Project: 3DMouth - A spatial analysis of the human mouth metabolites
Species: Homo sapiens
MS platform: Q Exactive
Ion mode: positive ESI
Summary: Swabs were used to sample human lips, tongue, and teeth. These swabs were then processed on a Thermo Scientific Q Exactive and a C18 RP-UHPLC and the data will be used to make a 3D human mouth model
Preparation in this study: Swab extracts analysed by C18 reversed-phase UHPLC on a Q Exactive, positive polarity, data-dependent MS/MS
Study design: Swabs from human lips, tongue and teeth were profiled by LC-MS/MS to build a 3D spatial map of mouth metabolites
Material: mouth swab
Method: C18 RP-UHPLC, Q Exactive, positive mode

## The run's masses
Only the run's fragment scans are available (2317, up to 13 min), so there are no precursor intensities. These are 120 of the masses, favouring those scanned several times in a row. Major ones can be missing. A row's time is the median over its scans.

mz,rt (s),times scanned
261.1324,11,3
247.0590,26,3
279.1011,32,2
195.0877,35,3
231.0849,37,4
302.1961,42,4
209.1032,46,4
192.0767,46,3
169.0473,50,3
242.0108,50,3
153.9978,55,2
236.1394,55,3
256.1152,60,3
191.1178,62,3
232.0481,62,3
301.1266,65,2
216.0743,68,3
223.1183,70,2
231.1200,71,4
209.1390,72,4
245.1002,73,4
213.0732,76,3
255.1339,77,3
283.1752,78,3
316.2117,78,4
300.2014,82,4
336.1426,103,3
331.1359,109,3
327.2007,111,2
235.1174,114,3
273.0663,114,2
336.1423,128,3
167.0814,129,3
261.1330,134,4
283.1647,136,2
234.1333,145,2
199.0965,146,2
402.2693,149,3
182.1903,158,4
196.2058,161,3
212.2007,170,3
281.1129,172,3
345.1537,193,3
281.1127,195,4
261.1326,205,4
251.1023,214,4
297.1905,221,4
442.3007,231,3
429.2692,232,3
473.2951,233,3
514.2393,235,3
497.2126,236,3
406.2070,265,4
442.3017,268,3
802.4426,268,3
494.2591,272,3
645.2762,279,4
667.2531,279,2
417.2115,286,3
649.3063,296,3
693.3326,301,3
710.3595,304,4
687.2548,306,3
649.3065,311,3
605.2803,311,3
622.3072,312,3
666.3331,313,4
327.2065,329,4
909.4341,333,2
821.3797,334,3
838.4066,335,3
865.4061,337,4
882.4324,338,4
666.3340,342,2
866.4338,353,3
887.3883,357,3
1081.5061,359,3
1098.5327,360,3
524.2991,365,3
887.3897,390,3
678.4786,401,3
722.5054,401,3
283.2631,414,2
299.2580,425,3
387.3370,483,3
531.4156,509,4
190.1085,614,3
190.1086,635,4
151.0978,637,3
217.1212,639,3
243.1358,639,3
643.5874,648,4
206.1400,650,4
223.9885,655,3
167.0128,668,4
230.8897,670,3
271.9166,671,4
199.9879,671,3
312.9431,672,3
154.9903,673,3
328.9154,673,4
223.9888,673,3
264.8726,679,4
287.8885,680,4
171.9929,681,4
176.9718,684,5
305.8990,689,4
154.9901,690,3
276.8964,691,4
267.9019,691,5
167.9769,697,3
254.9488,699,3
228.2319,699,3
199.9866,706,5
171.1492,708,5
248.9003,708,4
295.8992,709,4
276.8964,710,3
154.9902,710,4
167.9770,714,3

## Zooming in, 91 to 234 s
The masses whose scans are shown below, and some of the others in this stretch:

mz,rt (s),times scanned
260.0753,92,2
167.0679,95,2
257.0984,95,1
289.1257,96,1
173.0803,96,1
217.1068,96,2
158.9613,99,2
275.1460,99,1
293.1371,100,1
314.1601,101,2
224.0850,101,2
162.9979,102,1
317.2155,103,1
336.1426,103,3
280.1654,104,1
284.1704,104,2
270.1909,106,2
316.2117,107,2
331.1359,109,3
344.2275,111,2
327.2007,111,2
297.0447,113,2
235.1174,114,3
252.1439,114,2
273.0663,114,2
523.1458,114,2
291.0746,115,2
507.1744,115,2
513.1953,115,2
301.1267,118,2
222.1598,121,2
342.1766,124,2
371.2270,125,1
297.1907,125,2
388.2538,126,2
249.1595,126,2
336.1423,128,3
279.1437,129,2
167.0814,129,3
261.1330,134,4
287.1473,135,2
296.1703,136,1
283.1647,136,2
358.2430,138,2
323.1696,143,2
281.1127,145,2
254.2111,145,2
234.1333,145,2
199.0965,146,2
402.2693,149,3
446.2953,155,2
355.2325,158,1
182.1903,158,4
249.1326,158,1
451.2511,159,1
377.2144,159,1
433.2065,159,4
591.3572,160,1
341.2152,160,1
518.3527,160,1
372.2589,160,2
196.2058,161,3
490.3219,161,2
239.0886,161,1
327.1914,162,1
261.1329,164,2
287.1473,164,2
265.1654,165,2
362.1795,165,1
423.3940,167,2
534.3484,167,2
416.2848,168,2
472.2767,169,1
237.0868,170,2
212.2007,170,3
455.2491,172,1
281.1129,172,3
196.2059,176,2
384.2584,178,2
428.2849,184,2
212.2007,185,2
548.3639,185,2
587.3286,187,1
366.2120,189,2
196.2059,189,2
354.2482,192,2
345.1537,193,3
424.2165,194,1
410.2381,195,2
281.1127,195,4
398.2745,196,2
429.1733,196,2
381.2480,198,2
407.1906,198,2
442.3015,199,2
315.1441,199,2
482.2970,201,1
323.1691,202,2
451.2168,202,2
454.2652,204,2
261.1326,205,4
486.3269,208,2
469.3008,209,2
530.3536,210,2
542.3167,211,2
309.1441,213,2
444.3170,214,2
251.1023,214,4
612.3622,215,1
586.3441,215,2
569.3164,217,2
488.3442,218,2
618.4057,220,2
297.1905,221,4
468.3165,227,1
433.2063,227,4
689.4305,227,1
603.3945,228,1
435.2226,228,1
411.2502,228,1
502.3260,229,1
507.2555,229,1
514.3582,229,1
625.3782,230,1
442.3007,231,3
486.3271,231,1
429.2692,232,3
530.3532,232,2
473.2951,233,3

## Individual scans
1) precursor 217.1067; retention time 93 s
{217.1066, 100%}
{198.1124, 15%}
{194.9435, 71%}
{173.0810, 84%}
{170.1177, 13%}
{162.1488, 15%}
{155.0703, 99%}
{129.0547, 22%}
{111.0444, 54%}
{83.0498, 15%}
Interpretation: [M+H]+ of C10H16O5; best candidate, uncertain: Lactone G (AA-DEG), O=C1CCCCC(=O)OCCOCCO1. This scan alone may not settle the call.
Candidates for C10H16O5 [M+H]+, with the chance of each:
  Lactone G (AA-DEG), O=C1CCCCC(=O)OCCOCCO1 (0.58)
  not listed (0.42)
Peak assignments:
  83.0498 = C5H7O+
  111.0444 = C6H7O2+
  129.0547 = C6H9O3+ (loss of C4H8O2)
  173.0810 = C8H13O4+ (loss of C2H4O)
  217.1066 = C10H17O5+ (precursor)

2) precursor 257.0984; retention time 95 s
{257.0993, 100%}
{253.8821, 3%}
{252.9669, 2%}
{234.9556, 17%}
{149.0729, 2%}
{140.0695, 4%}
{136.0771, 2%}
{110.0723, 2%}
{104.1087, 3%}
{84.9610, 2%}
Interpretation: Ion formula probably C10H18NaO6+. This ion alone may not settle the call.

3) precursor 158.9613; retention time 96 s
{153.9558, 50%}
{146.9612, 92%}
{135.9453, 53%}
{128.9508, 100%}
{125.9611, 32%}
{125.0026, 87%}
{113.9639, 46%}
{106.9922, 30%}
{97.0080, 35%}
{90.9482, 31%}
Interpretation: Likely salt cluster ion.

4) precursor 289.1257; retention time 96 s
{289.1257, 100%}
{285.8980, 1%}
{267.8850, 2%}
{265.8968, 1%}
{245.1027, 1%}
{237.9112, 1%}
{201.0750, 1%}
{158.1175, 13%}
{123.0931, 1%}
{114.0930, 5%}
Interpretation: Ion formula probably C11H22NaO7+. This ion alone may not settle the call.

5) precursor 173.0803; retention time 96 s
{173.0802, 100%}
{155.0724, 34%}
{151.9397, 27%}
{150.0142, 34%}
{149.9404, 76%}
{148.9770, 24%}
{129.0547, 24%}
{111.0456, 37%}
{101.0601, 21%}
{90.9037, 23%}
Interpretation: Ion formula probably C8H13O4+. This scan alone may not settle the call. Much of the strong signal is not assigned to this ion.

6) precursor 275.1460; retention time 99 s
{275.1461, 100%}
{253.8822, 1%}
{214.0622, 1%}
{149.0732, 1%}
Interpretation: Composition C11H24NaO6+; not identified further. This ion alone may not settle the call.

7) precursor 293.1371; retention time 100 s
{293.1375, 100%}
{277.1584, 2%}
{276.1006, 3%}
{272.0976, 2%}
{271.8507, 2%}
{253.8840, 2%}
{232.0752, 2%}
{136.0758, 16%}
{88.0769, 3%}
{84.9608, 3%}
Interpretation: Likely formula C15H18N4O ([M+Na]+, ion C15H18N4NaO+). This ion alone may not settle the call.
Peak assignments:
  136.0758 = C8H10NO+
  232.0752 = C14H11NNaO+ (loss of CH7N3)
  293.1375 = C15H18N4NaO+ (precursor)

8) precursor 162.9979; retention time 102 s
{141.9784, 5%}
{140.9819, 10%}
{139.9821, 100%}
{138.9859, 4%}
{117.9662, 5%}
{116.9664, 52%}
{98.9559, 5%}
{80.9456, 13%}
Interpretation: Likely inorganic or metal-containing ion.

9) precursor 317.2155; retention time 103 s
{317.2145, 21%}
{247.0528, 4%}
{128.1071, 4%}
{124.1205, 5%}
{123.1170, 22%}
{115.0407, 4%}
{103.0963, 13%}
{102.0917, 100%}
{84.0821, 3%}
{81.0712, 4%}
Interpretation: Likely formula C16H29NO5 ([M+H]+, ion C16H30NO5+). What was isolated is the M+1 isotope of that ion.

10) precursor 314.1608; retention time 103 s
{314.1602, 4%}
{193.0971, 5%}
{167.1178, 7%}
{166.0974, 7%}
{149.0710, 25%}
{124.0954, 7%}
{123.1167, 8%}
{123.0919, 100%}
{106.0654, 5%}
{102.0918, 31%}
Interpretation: The ion is best explained as C16H20N5O2+.
Peak assignments:
  102.0918 = C5H12NO+
  106.0654 = C7H8N+
  123.0919 = C7H11N2+
  123.1167 = C9H15+
  149.0710 = C8H9N2O+
  166.0974 = C8H12N3O+
  167.1178 = C9H15N2O+
  193.0971 = C10H13N2O2+
  314.1602 = C16H20N5O2+ (precursor)

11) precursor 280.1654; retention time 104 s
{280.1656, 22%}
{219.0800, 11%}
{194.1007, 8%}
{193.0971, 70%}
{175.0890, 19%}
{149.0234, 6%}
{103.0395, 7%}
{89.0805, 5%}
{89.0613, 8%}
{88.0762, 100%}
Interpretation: Low-mass fragments fit 103.0395 C4H7O3+, 88.0762 C4H10NO+. Formula candidates: C14H22N3O3+ 0.17. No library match.

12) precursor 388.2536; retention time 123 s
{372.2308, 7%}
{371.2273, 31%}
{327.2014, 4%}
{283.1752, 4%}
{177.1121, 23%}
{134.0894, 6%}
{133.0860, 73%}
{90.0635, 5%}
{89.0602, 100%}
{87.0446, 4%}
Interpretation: [M+NH4]+ of C16H34O9: Octaethylene glycol, OCCOCCOCCOCCOCCOCCOCCOCCO. Likely class: Organooxygen compounds.
Candidates for C16H34O9 [M+NH4]+, with the chance of each:
  Octaethylene glycol, OCCOCCOCCOCCOCCOCCOCCOCCO (0.90)
  not listed (0.10)
Peak assignments:
  89.0602 = C4H9O2+
  177.1121 = C8H17O4+
  371.2273 = C16H35O9+ (loss of NH3)

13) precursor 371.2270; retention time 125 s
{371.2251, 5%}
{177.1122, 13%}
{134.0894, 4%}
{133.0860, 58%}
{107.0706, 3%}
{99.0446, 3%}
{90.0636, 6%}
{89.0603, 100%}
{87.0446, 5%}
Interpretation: Comes out with scan 12, and the two masses fit one molecule, C16H34O9, as [M+NH4]+ there and [M+H]+ here. [M+H]+ of C16H34O9: Octaethylene glycol, OCCOCCOCCOCCOCCOCCOCCOCCO. Likely class: Organooxygen compounds.
Candidates for C16H34O9 [M+H]+, with the chance of each:
  Octaethylene glycol, OCCOCCOCCOCCOCCOCCOCCOCCO (0.92)
  not listed (0.08)
Peak assignments:
  87.0446 = C4H7O2+
  89.0603 = C4H9O2+
  177.1122 = C8H17O4+
  371.2251 = C16H35O9+ (precursor)

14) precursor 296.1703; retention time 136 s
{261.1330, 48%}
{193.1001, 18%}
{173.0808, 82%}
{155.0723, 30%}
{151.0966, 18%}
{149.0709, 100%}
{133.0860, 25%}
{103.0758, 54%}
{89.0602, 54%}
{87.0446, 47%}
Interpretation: Likely formula C12H22O7 ([M+NH4]+, ion C12H26NO7+).
Candidates for C12H22O7 [M+NH4]+, with the chance of each:
  O=C(CCCCC(=O)OCCOCCO)OCCO (0.27)
  6-[2-[2-(2-hydroxyethoxy)ethoxy]ethoxy]-6-oxohexanoic acid, O=C(O)CCCCC(=O)OCCOCCOCCO (0.12)
  not listed (0.61)
Peak assignments:
  87.0446 = C4H7O2+
  89.0602 = C4H9O2+
  103.0758 = C5H11O2+
  151.0966 = C6H15O4+
  261.1330 = C12H21O6+ (loss of H2O + NH3)

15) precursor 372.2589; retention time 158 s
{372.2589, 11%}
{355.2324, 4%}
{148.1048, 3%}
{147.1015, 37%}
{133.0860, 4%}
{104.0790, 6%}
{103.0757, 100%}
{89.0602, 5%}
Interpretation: [M+NH4]+ of C16H34O8, probably COCCOCCOCCOCCOCCOCCOCCOC. Likely class: Organooxygen compounds.
Candidates for C16H34O8 [M+NH4]+, with the chance of each:
  COCCOCCOCCOCCOCCOCCOCCOC (0.80)
  not listed (0.20)
Peak assignments:
  89.0602 = C4H9O2+
  103.0757 = C5H11O2+
  147.1015 = C7H15O3+
  355.2324 = C16H35O8+ (loss of NH3)
  372.2589 = C16H38NO8+ (precursor)

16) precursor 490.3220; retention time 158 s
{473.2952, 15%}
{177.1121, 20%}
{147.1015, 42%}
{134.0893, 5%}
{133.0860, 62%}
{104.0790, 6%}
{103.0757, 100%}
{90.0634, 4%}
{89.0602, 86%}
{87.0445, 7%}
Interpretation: [M+NH4]+ of C21H44O11, probably COCCOCCOCCOCCOCCOCCOCCOCCOCCOCCO. Likely class: Organooxygen compounds.
Candidates for C21H44O11 [M+NH4]+, with the chance of each:
  COCCOCCOCCOCCOCCOCCOCCOCCOCCOCCO (0.75)
  not listed (0.25)
Peak assignments:
  87.0445 = C4H7O2+
  89.0602 = C4H9O2+
  103.0757 = C5H11O2+
  147.1015 = C7H15O3+
  177.1121 = C8H17O4+
  473.2952 = C21H45O11+ (loss of NH3)

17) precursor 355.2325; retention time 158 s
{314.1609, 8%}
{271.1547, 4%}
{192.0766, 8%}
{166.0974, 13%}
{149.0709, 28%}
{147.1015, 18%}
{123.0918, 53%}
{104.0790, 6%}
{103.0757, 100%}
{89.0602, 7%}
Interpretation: Comes out with scan 15, and together they fit one molecule, C16H34O8, as [M+NH4]+ there and [M+H]+ here. [M+H]+ of C16H34O8; best candidate, uncertain: COCCOCCOCCOCCOCCOCCOCCOC.
Candidates for C16H34O8 [M+H]+, with the chance of each:
  COCCOCCOCCOCCOCCOCCOCCOC (0.67)
  not listed (0.33)
Peak assignments:
  89.0602 = C4H9O2+
  103.0757 = C5H11O2+
  147.1015 = C7H15O3+

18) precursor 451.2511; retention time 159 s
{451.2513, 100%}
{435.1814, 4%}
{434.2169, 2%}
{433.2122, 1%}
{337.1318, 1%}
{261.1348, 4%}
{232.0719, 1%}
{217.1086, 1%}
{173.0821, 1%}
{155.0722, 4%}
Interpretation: Composition C19H40NaO10+; not identified further. This ion alone may not settle the call.

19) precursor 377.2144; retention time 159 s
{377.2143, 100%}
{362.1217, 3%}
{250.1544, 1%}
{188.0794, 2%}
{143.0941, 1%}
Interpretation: Appears at about the same time as scan 15, and together they fit one molecule, C16H34O8, as [M+NH4]+ there and [M+Na]+ here. The ion is then C16H34NaO8+.

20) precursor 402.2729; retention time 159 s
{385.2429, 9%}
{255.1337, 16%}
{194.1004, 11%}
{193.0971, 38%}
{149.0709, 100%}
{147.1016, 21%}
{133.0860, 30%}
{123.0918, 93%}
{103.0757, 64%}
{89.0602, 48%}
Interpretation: Low-mass fragments fit 123.0918 C7H11N2+, 103.0757 C5H11O2+, 89.0602 C4H9O2+. No formula scored well. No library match.

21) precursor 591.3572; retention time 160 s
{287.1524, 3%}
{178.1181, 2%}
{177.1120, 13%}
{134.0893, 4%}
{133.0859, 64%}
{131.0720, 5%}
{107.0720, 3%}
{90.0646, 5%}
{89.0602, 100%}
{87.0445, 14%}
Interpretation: Level 2: HO-PEG13-OH | C26H54O14 | [M+H]+ | OCCOCCOCCOCCOCCOCCOCCOCCOCCOCCOCCOCCOCCO Regioisomers cannot be ruled out by MS2.
Peak assignments:
  87.0445 = C4H7O2+
  89.0602 = C4H9O2+
  177.1120 = C8H17O4+

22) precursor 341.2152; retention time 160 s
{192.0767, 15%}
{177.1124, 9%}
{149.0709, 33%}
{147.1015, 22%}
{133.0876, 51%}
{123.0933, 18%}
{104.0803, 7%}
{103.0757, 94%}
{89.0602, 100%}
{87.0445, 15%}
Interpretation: Likely formula C15H32O8 ([M+H]+, ion C15H33O8+). Likely class: Organooxygen compounds.
Candidates for C15H32O8 [M+H]+, with the chance of each:
  CC(O)COCCOCCOCCOCCOCCOCCO (0.08)
  OCCCOCCOCCOCCOCCOCCOCCO (0.05)
  COCCOCCOCCOCCOCCOCCOCCO (0.04)
  not listed (0.83)
Peak assignments:
  87.0445 = C4H7O2+
  89.0602 = C4H9O2+
  103.0757 = C5H11O2+
  147.1015 = C7H15O3+
  177.1124 = C8H17O4+

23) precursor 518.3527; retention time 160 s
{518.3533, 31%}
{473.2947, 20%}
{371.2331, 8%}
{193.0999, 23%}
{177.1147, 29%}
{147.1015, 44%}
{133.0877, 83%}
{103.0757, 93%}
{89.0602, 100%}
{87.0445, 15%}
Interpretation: Precursor loses C2H7N to 473.2947. Low-mass fragments fit 103.0757 C5H11O2+, 89.0602 C4H9O2+, 87.0445 C4H7O2+. No formula scored well. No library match.

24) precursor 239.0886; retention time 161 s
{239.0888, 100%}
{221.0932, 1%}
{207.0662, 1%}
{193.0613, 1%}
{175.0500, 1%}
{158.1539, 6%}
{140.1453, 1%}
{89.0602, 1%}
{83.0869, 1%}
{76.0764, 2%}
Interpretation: Composition C10H16NaO5+; not identified further. This ion alone may not settle the call.

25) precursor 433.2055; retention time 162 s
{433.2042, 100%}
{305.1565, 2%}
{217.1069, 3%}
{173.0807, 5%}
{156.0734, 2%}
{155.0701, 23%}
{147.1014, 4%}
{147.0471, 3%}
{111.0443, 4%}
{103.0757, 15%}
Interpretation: Likely formula C18H34O10 ([M+Na]+, ion C18H34NaO10+). This ion alone may not settle the call.
Peak assignments:
  103.0757 = C5H11O2+
  111.0443 = C6H7O2+
  147.1014 = C7H15O3+
  173.0807 = C8H13O4+
  217.1069 = C10H17O5+
  305.1565 = C12H26NaO7+
  433.2042 = C18H34NaO10+ (precursor)

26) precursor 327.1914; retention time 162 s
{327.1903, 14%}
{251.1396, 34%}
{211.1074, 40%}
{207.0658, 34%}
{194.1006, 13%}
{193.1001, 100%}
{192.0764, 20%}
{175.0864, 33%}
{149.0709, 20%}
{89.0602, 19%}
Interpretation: Ion formula probably C14H32O6P+. The call may need more than this one scan.

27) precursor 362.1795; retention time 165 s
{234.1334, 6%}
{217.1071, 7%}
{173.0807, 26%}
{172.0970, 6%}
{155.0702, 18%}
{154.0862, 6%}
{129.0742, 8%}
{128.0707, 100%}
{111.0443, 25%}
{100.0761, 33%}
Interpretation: Likely formula C16H27NO8 ([M+H]+, ion C16H28NO8+). Likely class: Carboxylic acids and derivatives.
Peak assignments:
  100.0761 = C5H10NO+
  111.0443 = C6H7O2+
  128.0707 = C6H10NO2+
  154.0862 = C8H12NO2+
  172.0970 = C8H14NO3+
  173.0807 = C8H13O4+
  217.1071 = C10H17O5+
  234.1334 = C10H20NO5+

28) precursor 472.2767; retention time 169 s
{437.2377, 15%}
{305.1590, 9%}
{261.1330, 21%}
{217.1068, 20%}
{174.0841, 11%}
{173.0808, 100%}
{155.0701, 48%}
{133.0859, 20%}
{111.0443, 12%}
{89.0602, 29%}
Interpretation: Tentatively O=C(O)CCCCC(=O)OCCOCCOCCOCCOCCOCCOCCO or a related isomer (C20H38O11, [M+NH4]+).
Candidates for C20H38O11 [M+NH4]+, with the chance of each:
  O=C(O)CCCCC(=O)OCCOCCOCCOCCOCCOCCOCCO (0.42)
  not listed (0.58)
Peak assignments:
  89.0602 = C4H9O2+
  111.0443 = C6H7O2+
  173.0808 = C8H13O4+
  217.1068 = C10H17O5+
  437.2377 = C20H37O10+ (loss of H2O + NH3)

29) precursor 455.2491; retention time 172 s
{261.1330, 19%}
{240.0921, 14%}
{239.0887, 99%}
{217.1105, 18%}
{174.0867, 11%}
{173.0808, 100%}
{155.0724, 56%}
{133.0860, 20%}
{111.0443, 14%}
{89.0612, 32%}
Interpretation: Appears at about the same time as scan 28, and together they fit one molecule, C20H38O11, as [M+NH4]+ there and [M+H]+ here. So this ion is probably C20H39O11+.

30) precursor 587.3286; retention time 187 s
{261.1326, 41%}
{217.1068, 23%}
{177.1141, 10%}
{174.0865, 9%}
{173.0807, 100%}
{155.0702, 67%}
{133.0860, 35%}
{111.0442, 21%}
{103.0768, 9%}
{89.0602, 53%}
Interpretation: Likely formula C26H50O14 ([M+H]+, ion C26H51O14+).
Candidates for C26H50O14 [M+H]+, with the chance of each:
  O=C(CCCCC(=O)OCCOCCOCCOCCOCCO)OCCOCCOCCOCCOCCO (in silico) (0.05)
  O=C(CCCCC(=O)OCCOCCOCCOCCOCCOCCO)OCCOCCOCCOCCO (in silico) (0.04)
  O=C(O)CCCCC(=O)OCCOCCOCCOCCOCCOCCOCCOCCOCCOCCO (0.04)
  not listed (0.87)
Peak assignments:
  89.0602 = C4H9O2+
  111.0442 = C6H7O2+
  173.0807 = C8H13O4+
  217.1068 = C10H17O5+
  261.1326 = C12H21O6+

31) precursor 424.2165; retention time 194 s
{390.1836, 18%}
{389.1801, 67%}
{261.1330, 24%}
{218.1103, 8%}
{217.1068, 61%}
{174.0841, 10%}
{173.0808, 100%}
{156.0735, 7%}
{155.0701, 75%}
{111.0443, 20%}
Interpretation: Likely formula C18H30O10 ([M+NH4]+, ion C18H34NO10+). Likely class: Carboxylic acids and derivatives.
Candidates for C18H30O10 [M+NH4]+, with the chance of each:
  O=C(O)CCCCC(=O)OCCOCCOCCOC(=O)CCCCC(=O)O (0.30)
  O=C(CCCCC(=O)OCCOC(=O)CCCCC(=O)OCCO)OCCO (0.05)
  O=C(O)CCCCC(=O)OCCOCCOC(=O)CCCCC(=O)OCCO (in silico) (0.03)
  not listed (0.62)
Peak assignments:
  111.0443 = C6H7O2+
  173.0808 = C8H13O4+
  217.1068 = C10H17O5+
  261.1330 = C12H21O6+
  389.1801 = C18H29O9+ (loss of H2O + NH3)

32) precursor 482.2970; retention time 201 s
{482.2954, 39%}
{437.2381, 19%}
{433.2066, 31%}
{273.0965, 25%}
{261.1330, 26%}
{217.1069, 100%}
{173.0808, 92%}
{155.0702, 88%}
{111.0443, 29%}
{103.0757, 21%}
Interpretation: Composition C22H44NO10+; not identified further.
Peak assignments:
  103.0757 = C5H11O2+
  111.0443 = C6H7O2+
  173.0808 = C8H13O4+
  217.1069 = C10H17O5+
  261.1330 = C12H21O6+
  437.2381 = C20H37O10+ (loss of C2H7N)
  482.2954 = C22H44NO10+ (precursor)

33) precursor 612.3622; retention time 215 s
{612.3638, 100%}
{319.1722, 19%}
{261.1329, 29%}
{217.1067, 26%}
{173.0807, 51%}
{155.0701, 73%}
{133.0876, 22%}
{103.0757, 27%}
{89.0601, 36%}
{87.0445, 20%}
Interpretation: Low-mass fragments fit 103.0757 C5H11O2+, 89.0601 C4H9O2+, 87.0445 C4H7O2+. No formula scored well. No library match.

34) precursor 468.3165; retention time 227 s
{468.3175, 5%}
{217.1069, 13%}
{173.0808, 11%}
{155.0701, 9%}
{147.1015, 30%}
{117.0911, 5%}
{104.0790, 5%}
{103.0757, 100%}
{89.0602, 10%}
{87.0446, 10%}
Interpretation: Composition C22H46NO9+; not identified further. This ion alone may not settle the call.
Peak assignments:
  87.0446 = C4H7O2+
  89.0602 = C4H9O2+
  103.0757 = C5H11O2+
  117.0911 = C6H13O2+
  147.1015 = C7H15O3+
  173.0808 = C8H13O4+
  217.1069 = C10H17O5+
  468.3175 = C22H46NO9+ (precursor)

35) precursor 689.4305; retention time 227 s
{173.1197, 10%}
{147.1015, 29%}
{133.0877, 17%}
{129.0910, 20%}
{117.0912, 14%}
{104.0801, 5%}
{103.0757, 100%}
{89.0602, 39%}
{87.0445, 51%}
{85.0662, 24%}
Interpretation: Ion formula probably C32H65O15+.
Peak assignments:
  87.0445 = C4H7O2+
  89.0602 = C4H9O2+
  103.0757 = C5H11O2+
  117.0912 = C6H13O2+
  129.0910 = C7H13O2+
  147.1015 = C7H15O3+

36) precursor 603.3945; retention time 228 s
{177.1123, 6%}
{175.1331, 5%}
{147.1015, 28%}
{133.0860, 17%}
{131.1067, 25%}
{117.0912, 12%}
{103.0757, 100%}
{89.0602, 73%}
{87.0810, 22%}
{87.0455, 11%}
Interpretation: Ion formula probably C28H59O13+. Likely class: Organooxygen compounds.
Peak assignments:
  87.0810 = C5H11O+
  89.0602 = C4H9O2+
  103.0757 = C5H11O2+
  117.0912 = C6H13O2+
  131.1067 = C7H15O2+
  147.1015 = C7H15O3+
  175.1331 = C9H19O3+
  177.1123 = C8H17O4+

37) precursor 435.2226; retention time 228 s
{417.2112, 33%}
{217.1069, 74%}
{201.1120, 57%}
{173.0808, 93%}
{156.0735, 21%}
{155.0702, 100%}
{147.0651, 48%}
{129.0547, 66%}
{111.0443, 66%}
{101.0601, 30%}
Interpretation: Likely formula C20H34O10 ([M+H]+, ion C20H35O10+). Likely class: Carboxylic acids and derivatives.
Peak assignments:
  101.0601 = C5H9O2+
  111.0443 = C6H7O2+
  129.0547 = C6H9O3+
  147.0651 = C6H11O4+
  173.0808 = C8H13O4+
  201.1120 = C10H17O4+
  217.1069 = C10H17O5+
  417.2112 = C20H33O9+ (loss of H2O)

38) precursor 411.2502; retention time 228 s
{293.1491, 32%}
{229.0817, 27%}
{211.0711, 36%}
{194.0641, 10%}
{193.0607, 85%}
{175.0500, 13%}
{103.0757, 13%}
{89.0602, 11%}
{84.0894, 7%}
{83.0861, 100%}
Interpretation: Low-mass fragments fit 103.0757 C5H11O2+, 89.0602 C4H9O2+, 83.0861 C6H11+. Formula candidates: C21H35N2O6+ 0.16. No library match.

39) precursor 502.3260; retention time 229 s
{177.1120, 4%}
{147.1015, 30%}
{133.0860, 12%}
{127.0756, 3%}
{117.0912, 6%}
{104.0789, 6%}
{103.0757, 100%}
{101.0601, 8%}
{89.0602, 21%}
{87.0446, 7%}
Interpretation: Likely formula C22H44O11 ([M+NH4]+, ion C22H48NO11+).
Candidates, with the chance of each:
  COCCOCCOCCOCCOCCOCCOCCOCCOCCOCC1CO1 as [M+NH4]+ (0.07)
  COCCOCCOCCOCCOCCOCCOCCOCCOCCOCCOCN as [M+H]+ (0.07)
  COCCOCCOCCOCCOCCOCCOCCOCCOCCOCCC=O as [M+NH4]+ (0.07)
  COCCOCCOCCOCCOCCOCCOCCOCCOCCOCC(C)=O as [M+NH4]+ (0.04)
  not listed (0.75)
Peak assignments:
  87.0446 = C4H7O2+
  89.0602 = C4H9O2+
  101.0601 = C5H9O2+
  103.0757 = C5H11O2+
  117.0912 = C6H13O2+
  147.1015 = C7H15O3+

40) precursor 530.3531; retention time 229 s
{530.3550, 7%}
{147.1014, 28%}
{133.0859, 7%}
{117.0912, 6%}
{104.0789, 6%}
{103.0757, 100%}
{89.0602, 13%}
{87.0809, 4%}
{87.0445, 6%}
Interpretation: [M+NH4]+ of C24H48O11; best candidate, uncertain: C=CCOCCOCCOCCOCCOCCOCCOCCOCCOCCOCCOC. Likely class: Organooxygen compounds.
Candidates for C24H48O11 [M+NH4]+, with the chance of each:
  C=CCOCCOCCOCCOCCOCCOCCOCCOCCOCCOCCOC (0.55)
  C=COCCCOCCOCCOCCOCCOCCOCCOCCOCCOCCOC (0.03)
  not listed (0.42)
Peak assignments:
  87.0445 = C4H7O2+
  89.0602 = C4H9O2+
  103.0757 = C5H11O2+
  117.0912 = C6H13O2+
  147.1014 = C7H15O3+
  530.3550 = C24H52NO11+ (precursor)

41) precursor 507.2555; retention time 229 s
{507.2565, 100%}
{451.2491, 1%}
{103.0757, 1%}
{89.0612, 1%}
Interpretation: Ion formula probably C22H44KO10+. This ion alone may not settle the call.

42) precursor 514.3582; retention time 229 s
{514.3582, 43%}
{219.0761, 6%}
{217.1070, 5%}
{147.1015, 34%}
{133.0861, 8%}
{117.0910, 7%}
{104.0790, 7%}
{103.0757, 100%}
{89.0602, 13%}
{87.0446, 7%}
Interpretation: Ion formula probably C24H52NO10+. This ion alone may not settle the call.
Peak assignments:
  87.0446 = C4H7O2+
  89.0602 = C4H9O2+
  103.0757 = C5H11O2+
  117.0910 = C6H13O2+
  147.1015 = C7H15O3+
  217.1070 = C10H17O5+
  514.3582 = C24H52NO10+ (precursor)

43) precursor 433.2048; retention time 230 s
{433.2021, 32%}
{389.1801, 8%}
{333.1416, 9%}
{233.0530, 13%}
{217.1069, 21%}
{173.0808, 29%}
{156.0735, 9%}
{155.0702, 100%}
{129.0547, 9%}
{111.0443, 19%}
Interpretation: [M+H]+ of C20H32O10; best candidate, uncertain: 1,4,7,14,17,20-hexaoxacyclohexacosane-8,13,21,26-tetrone, O=C1CCCCC(=O)OCCOCCOC(=O)CCCCC(=O)OCCOCCO1. Likely class: Carboxylic acids and derivatives.
Candidates for C20H32O10 [M+H]+, with the chance of each:
  1,4,7,14,17,20-hexaoxacyclohexacosane-8,13,21,26-tetrone, O=C1CCCCC(=O)OCCOCCOC(=O)CCCCC(=O)OCCOCCO1 (0.65)
  not listed (0.35)
Peak assignments:
  111.0443 = C6H7O2+
  129.0547 = C6H9O3+
  173.0808 = C8H13O4+
  217.1069 = C10H17O5+
  389.1801 = C18H29O9+ (loss of C2H4O)

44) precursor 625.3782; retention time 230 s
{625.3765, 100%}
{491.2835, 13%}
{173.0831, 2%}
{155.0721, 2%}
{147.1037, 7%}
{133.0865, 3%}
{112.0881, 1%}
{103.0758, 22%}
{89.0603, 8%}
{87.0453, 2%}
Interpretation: Likely formula C28H58O13 ([M+Na]+, ion C28H58NaO13+). Likely class: Organooxygen compounds. This ion alone may not settle the call.
Peak assignments:
  87.0453 = C4H7O2+
  89.0603 = C4H9O2+
  103.0758 = C5H11O2+
  491.2835 = C22H44NaO10+
  625.3765 = C28H58NaO13+ (precursor)

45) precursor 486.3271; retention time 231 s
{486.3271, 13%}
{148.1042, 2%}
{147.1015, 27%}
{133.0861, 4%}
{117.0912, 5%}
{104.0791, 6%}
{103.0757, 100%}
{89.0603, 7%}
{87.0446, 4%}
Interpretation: [M+NH4]+ of C22H44O10; best candidate, uncertain: C=CCOCCOCCOCCOCCOCCOCCOCCOCCOCCOC. Likely class: Organooxygen compounds.
Candidates for C22H44O10 [M+NH4]+, with the chance of each:
  C=CCOCCOCCOCCOCCOCCOCCOCCOCCOCCOC (0.59)
  not listed (0.41)
Peak assignments:
  87.0446 = C4H7O2+
  89.0603 = C4H9O2+
  103.0757 = C5H11O2+
  117.0912 = C6H13O2+
  147.1015 = C7H15O3+
  486.3271 = C22H48NO10+ (precursor)

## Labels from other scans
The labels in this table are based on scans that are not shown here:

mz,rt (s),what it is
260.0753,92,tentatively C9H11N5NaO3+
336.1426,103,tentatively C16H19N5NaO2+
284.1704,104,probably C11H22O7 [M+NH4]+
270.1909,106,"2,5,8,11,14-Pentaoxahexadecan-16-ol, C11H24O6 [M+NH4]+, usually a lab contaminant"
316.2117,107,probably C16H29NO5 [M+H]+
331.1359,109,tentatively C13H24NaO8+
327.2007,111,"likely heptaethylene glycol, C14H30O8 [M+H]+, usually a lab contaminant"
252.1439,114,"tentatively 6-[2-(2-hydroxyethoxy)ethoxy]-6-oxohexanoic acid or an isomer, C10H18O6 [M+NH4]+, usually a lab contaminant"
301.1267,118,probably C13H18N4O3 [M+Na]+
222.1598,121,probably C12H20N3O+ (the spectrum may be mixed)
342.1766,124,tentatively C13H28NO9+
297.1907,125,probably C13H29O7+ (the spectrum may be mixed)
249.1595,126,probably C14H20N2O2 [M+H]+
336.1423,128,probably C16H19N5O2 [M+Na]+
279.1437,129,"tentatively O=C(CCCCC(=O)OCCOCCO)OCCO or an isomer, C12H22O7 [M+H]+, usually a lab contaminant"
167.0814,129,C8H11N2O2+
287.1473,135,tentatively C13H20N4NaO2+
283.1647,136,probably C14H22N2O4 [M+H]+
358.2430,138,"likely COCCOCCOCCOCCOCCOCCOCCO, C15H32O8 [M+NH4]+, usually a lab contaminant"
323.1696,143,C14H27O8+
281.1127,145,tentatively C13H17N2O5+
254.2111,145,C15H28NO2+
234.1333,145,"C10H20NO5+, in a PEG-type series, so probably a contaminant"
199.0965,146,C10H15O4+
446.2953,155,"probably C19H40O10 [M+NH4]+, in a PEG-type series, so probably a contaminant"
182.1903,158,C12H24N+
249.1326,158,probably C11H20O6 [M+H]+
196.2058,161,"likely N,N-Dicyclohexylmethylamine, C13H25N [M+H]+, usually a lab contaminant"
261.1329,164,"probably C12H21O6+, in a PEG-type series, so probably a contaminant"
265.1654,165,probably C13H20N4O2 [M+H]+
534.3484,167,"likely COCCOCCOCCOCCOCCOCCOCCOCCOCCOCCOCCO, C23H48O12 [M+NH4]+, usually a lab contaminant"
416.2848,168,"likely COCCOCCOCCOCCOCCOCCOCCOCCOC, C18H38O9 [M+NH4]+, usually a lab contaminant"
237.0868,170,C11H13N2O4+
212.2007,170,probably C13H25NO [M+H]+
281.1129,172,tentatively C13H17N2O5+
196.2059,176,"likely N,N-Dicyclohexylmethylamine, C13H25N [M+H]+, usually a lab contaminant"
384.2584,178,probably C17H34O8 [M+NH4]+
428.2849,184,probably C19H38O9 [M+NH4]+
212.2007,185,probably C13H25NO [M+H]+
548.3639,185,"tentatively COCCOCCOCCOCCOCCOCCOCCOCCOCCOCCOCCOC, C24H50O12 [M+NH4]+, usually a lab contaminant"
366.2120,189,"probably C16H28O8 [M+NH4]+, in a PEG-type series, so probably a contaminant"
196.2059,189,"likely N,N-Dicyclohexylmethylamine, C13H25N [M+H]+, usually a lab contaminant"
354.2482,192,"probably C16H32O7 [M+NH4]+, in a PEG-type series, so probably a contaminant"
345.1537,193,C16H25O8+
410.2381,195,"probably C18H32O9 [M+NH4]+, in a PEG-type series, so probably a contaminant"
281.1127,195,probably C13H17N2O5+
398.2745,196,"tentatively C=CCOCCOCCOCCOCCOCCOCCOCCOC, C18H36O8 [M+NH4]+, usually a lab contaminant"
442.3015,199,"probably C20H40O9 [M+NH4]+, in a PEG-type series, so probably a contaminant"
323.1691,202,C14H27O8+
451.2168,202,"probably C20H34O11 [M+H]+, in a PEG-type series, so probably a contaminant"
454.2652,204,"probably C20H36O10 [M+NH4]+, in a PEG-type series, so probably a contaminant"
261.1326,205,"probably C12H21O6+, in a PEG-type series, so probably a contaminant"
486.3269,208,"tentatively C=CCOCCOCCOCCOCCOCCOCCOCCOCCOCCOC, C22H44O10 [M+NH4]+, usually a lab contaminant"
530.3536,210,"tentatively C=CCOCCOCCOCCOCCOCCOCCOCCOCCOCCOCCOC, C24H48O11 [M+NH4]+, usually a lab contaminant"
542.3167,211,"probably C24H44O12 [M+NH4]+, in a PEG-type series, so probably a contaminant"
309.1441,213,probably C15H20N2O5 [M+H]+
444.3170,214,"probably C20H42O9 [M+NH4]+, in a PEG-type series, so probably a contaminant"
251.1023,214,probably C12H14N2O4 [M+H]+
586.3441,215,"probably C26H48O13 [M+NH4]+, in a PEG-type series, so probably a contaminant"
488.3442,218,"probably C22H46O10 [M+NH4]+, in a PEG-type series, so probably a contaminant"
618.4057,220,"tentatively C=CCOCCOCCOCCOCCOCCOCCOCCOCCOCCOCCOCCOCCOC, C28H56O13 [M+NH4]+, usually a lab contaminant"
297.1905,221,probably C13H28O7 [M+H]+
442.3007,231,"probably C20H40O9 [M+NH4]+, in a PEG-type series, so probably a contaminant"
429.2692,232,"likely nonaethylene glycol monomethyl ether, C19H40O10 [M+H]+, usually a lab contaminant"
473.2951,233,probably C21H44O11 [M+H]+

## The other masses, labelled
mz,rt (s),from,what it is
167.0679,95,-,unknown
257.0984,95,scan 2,tentatively C10H18NaO6+
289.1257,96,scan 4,tentatively C11H22NaO7+
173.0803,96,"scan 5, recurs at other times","tentatively C8H13O4+ (the spectrum may be mixed) (perhaps background, or a peak's tail)"
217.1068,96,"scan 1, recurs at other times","tentatively Lactone G (AA-DEG), C10H16O5 [M+H]+, usually a lab contaminant (perhaps background, or a peak's tail)"
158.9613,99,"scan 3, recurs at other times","probably a salt cluster ion (perhaps background, or a peak's tail)"
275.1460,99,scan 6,probably C11H24NaO6+
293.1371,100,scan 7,probably C15H18N4O [M+Na]+
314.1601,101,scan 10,C16H20N5O2+
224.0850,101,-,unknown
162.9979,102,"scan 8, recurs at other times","probably an inorganic or metal-containing ion (perhaps background, or a peak's tail)"
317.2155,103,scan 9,perhaps an isotope peak of C16H30NO5+
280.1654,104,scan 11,unknown
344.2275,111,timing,"probably [M+NH4]+ of the molecule that gives 327.2007 (likely heptaethylene glycol), usually a lab contaminant"
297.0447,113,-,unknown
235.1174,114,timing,"probably [M+H]+ of the molecule that gives 252.1439 (C10H18O6), usually a lab contaminant"
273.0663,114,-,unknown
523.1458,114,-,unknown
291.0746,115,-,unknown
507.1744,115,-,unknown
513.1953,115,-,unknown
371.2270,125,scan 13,"Octaethylene glycol, C16H34O9 [M+H]+, usually a lab contaminant"
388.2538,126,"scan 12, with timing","probably [M+NH4]+ of the molecule that gives 371.2270 (Octaethylene glycol), usually a lab contaminant"
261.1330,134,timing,"probably [M+H-H2O]+ of the molecule that gives 279.1437 (tentatively O=C(CCCCC(=O)OCCOCCO)OCCO or an isomer), usually a lab contaminant"
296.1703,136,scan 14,probably C12H22O7 [M+NH4]+
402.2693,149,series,"likely an ethoxylated polymer, in a series 44.026 Da apart in neutral mass"
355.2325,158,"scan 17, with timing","probably [M+H]+ of the molecule that gives 372.2589 (likely COCCOCCOCCOCCOCCOCCOCCOC), usually a lab contaminant"
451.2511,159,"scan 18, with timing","probably [M+Na]+ of the molecule that gives 446.2953 (C19H40O10), in a PEG-type series, so probably a contaminant"
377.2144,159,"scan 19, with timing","probably [M+Na]+ of the molecule that gives 372.2589 (likely COCCOCCOCCOCCOCCOCCOCCOC), usually a lab contaminant"
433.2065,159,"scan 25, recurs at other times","probably C18H34O10 [M+Na]+ (perhaps background, or a peak's tail)"
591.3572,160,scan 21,"putatively HO-PEG13-OH, C26H54O14 [M+H]+, usually a lab contaminant"
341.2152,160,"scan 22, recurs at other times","probably C15H32O8 [M+H]+ (perhaps background, or a peak's tail)"
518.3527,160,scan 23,unknown
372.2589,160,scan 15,"likely COCCOCCOCCOCCOCCOCCOCCOC, C16H34O8 [M+NH4]+, usually a lab contaminant"
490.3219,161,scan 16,"likely COCCOCCOCCOCCOCCOCCOCCOCCOCCOCCO, C21H44O11 [M+NH4]+, usually a lab contaminant"
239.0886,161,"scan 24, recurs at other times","probably C10H16NaO5+ (perhaps background, or a peak's tail)"
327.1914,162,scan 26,tentatively C14H32O6P+
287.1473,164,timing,probably [M+Na]+ of the molecule that gives 265.1654 (C13H20N4O2)
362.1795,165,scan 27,probably C16H27NO8 [M+H]+
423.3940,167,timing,probably [2M+H]+ of the molecule that gives 212.2007 (C13H25NO)
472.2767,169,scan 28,"tentatively O=C(O)CCCCC(=O)OCCOCCOCCOCCOCCOCCOCCO or an isomer, C20H38O11 [M+NH4]+, usually a lab contaminant"
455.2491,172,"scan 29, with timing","probably [M+H]+ of the molecule that gives 472.2767 (tentatively O=C(O)CCCCC(=O)OCCOCCOCCOCCOCCOCCOCCO or an isomer), usually a lab contaminant"
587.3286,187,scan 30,probably C26H50O14 [M+H]+
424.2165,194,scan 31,probably C18H30O10 [M+NH4]+
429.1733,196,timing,probably [M+Na]+ of the molecule that gives 424.2165 (C18H30O10)
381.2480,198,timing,"probably [M+H]+ of the molecule that gives 398.2745 (tentatively C=CCOCCOCCOCCOCCOCCOCCOCCOC), usually a lab contaminant"
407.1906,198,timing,probably [M+H]+ of the molecule that gives 424.2165 (C18H30O10)
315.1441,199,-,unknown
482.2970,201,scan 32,C22H44NO10+
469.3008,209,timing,"probably [M+H]+ of the molecule that gives 486.3269 (tentatively C=CCOCCOCCOCCOCCOCCOCCOCCOCCOCCOC), usually a lab contaminant"
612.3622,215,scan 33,unknown
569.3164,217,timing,"probably [M+H]+ of the molecule that gives 586.3441 (C26H48O13), in a PEG-type series, so probably a contaminant"
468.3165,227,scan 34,probably C22H46NO9+
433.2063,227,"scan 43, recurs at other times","tentatively 1,4,7,14,17,20-hexaoxacyclohexacosane-8,13,21,26-tetrone, C20H32O10 [M+H]+, usually a lab contaminant (perhaps background, or a peak's tail)"
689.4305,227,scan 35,"tentatively C32H65O15+, in a PEG-type series, so probably a contaminant"
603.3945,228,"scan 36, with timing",probably [M+H]+ of the molecule that gives 625.3782 (C28H58O13)
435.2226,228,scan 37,probably C20H34O10 [M+H]+
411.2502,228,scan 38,unknown
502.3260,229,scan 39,probably C22H44O11 [M+NH4]+
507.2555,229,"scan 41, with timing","probably [M+K]+ of the molecule that gives 486.3271 (tentatively C=CCOCCOCCOCCOCCOCCOCCOCCOCCOCCOC), usually a lab contaminant"
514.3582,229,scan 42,tentatively C24H52NO10+
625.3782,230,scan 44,probably C28H58O13 [M+Na]+
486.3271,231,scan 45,"tentatively C=CCOCCOCCOCCOCCOCCOCCOCCOCCOCCOC, C22H44O10 [M+NH4]+, usually a lab contaminant"
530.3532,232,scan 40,"tentatively C=CCOCCOCCOCCOCCOCCOCCOCCOCCOCCOCCOC, C24H48O11 [M+NH4]+, usually a lab contaminant"

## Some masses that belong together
- At 111 s, 2 masses probably come from one molecule, likely heptaethylene glycol (C14H30O8), usually a lab contaminant: 327.2007 [M+H]+ and 344.2275 [M+NH4]+.
- At 114 s, 2 masses probably come from one molecule, tentatively 6-[2-(2-hydroxyethoxy)ethoxy]-6-oxohexanoic acid or an isomer (C10H18O6), usually a lab contaminant: 252.1439 [M+NH4]+ and 235.1174 [M+H]+.
- At 125 s, 2 masses probably come from one molecule, Octaethylene glycol (C16H34O9), usually a lab contaminant: 371.2270 [M+H]+ and 388.2538 [M+NH4]+.
- At 129 s, 2 masses probably come from one molecule, tentatively O=C(CCCCC(=O)OCCOCCO)OCCO or an isomer (C12H22O7), usually a lab contaminant: 279.1437 [M+H]+ and 261.1330 [M+H-H2O]+.
- At 155 s, 2 masses probably come from one molecule, C19H40O10, in a PEG-type series, so probably a contaminant: 446.2953 [M+NH4]+ and 451.2511 [M+Na]+.
- At 160 s, 3 masses probably come from one molecule, likely COCCOCCOCCOCCOCCOCCOCCOC (C16H34O8), usually a lab contaminant: 372.2589 [M+NH4]+, 355.2325 [M+H]+ and 377.2144 [M+Na]+.
- At 165 s, 2 masses probably come from one molecule, C13H20N4O2: 265.1654 [M+H]+ and 287.1473 [M+Na]+.
- At 169 s, 2 masses probably come from one molecule, tentatively O=C(O)CCCCC(=O)OCCOCCOCCOCCOCCOCCOCCO or an isomer (C20H38O11), usually a lab contaminant: 472.2767 [M+NH4]+ and 455.2491 [M+H]+.
- At 170 s, 2 masses probably come from one molecule, C13H25NO: 212.2007 [M+H]+ and 423.3940 [2M+H]+.
- At 194 s, 3 masses probably come from one molecule, C18H30O10: 424.2165 [M+NH4]+, 407.1906 [M+H]+ and 429.1733 [M+Na]+.
- At 196 s, 2 masses probably come from one molecule, tentatively C=CCOCCOCCOCCOCCOCCOCCOCCOC (C18H36O8), usually a lab contaminant: 398.2745 [M+NH4]+ and 381.2480 [M+H]+.
- At 208 s, 2 masses probably come from one molecule, tentatively C=CCOCCOCCOCCOCCOCCOCCOCCOCCOCCOC (C22H44O10), usually a lab contaminant: 486.3269 [M+NH4]+ and 469.3008 [M+H]+.
- At 215 s, 2 masses probably come from one molecule, C26H48O13, in a PEG-type series, so probably a contaminant: 586.3441 [M+NH4]+ and 569.3164 [M+H]+.
- At 230 s, 2 masses probably come from one molecule, C28H58O13: 625.3782 [M+Na]+ and 603.3945 [M+H]+.
- At 231 s, 2 masses probably come from one molecule, tentatively C=CCOCCOCCOCCOCCOCCOCCOCCOCCOCCOC (C22H44O10), usually a lab contaminant: 486.3271 [M+NH4]+ and 507.2555 [M+K]+.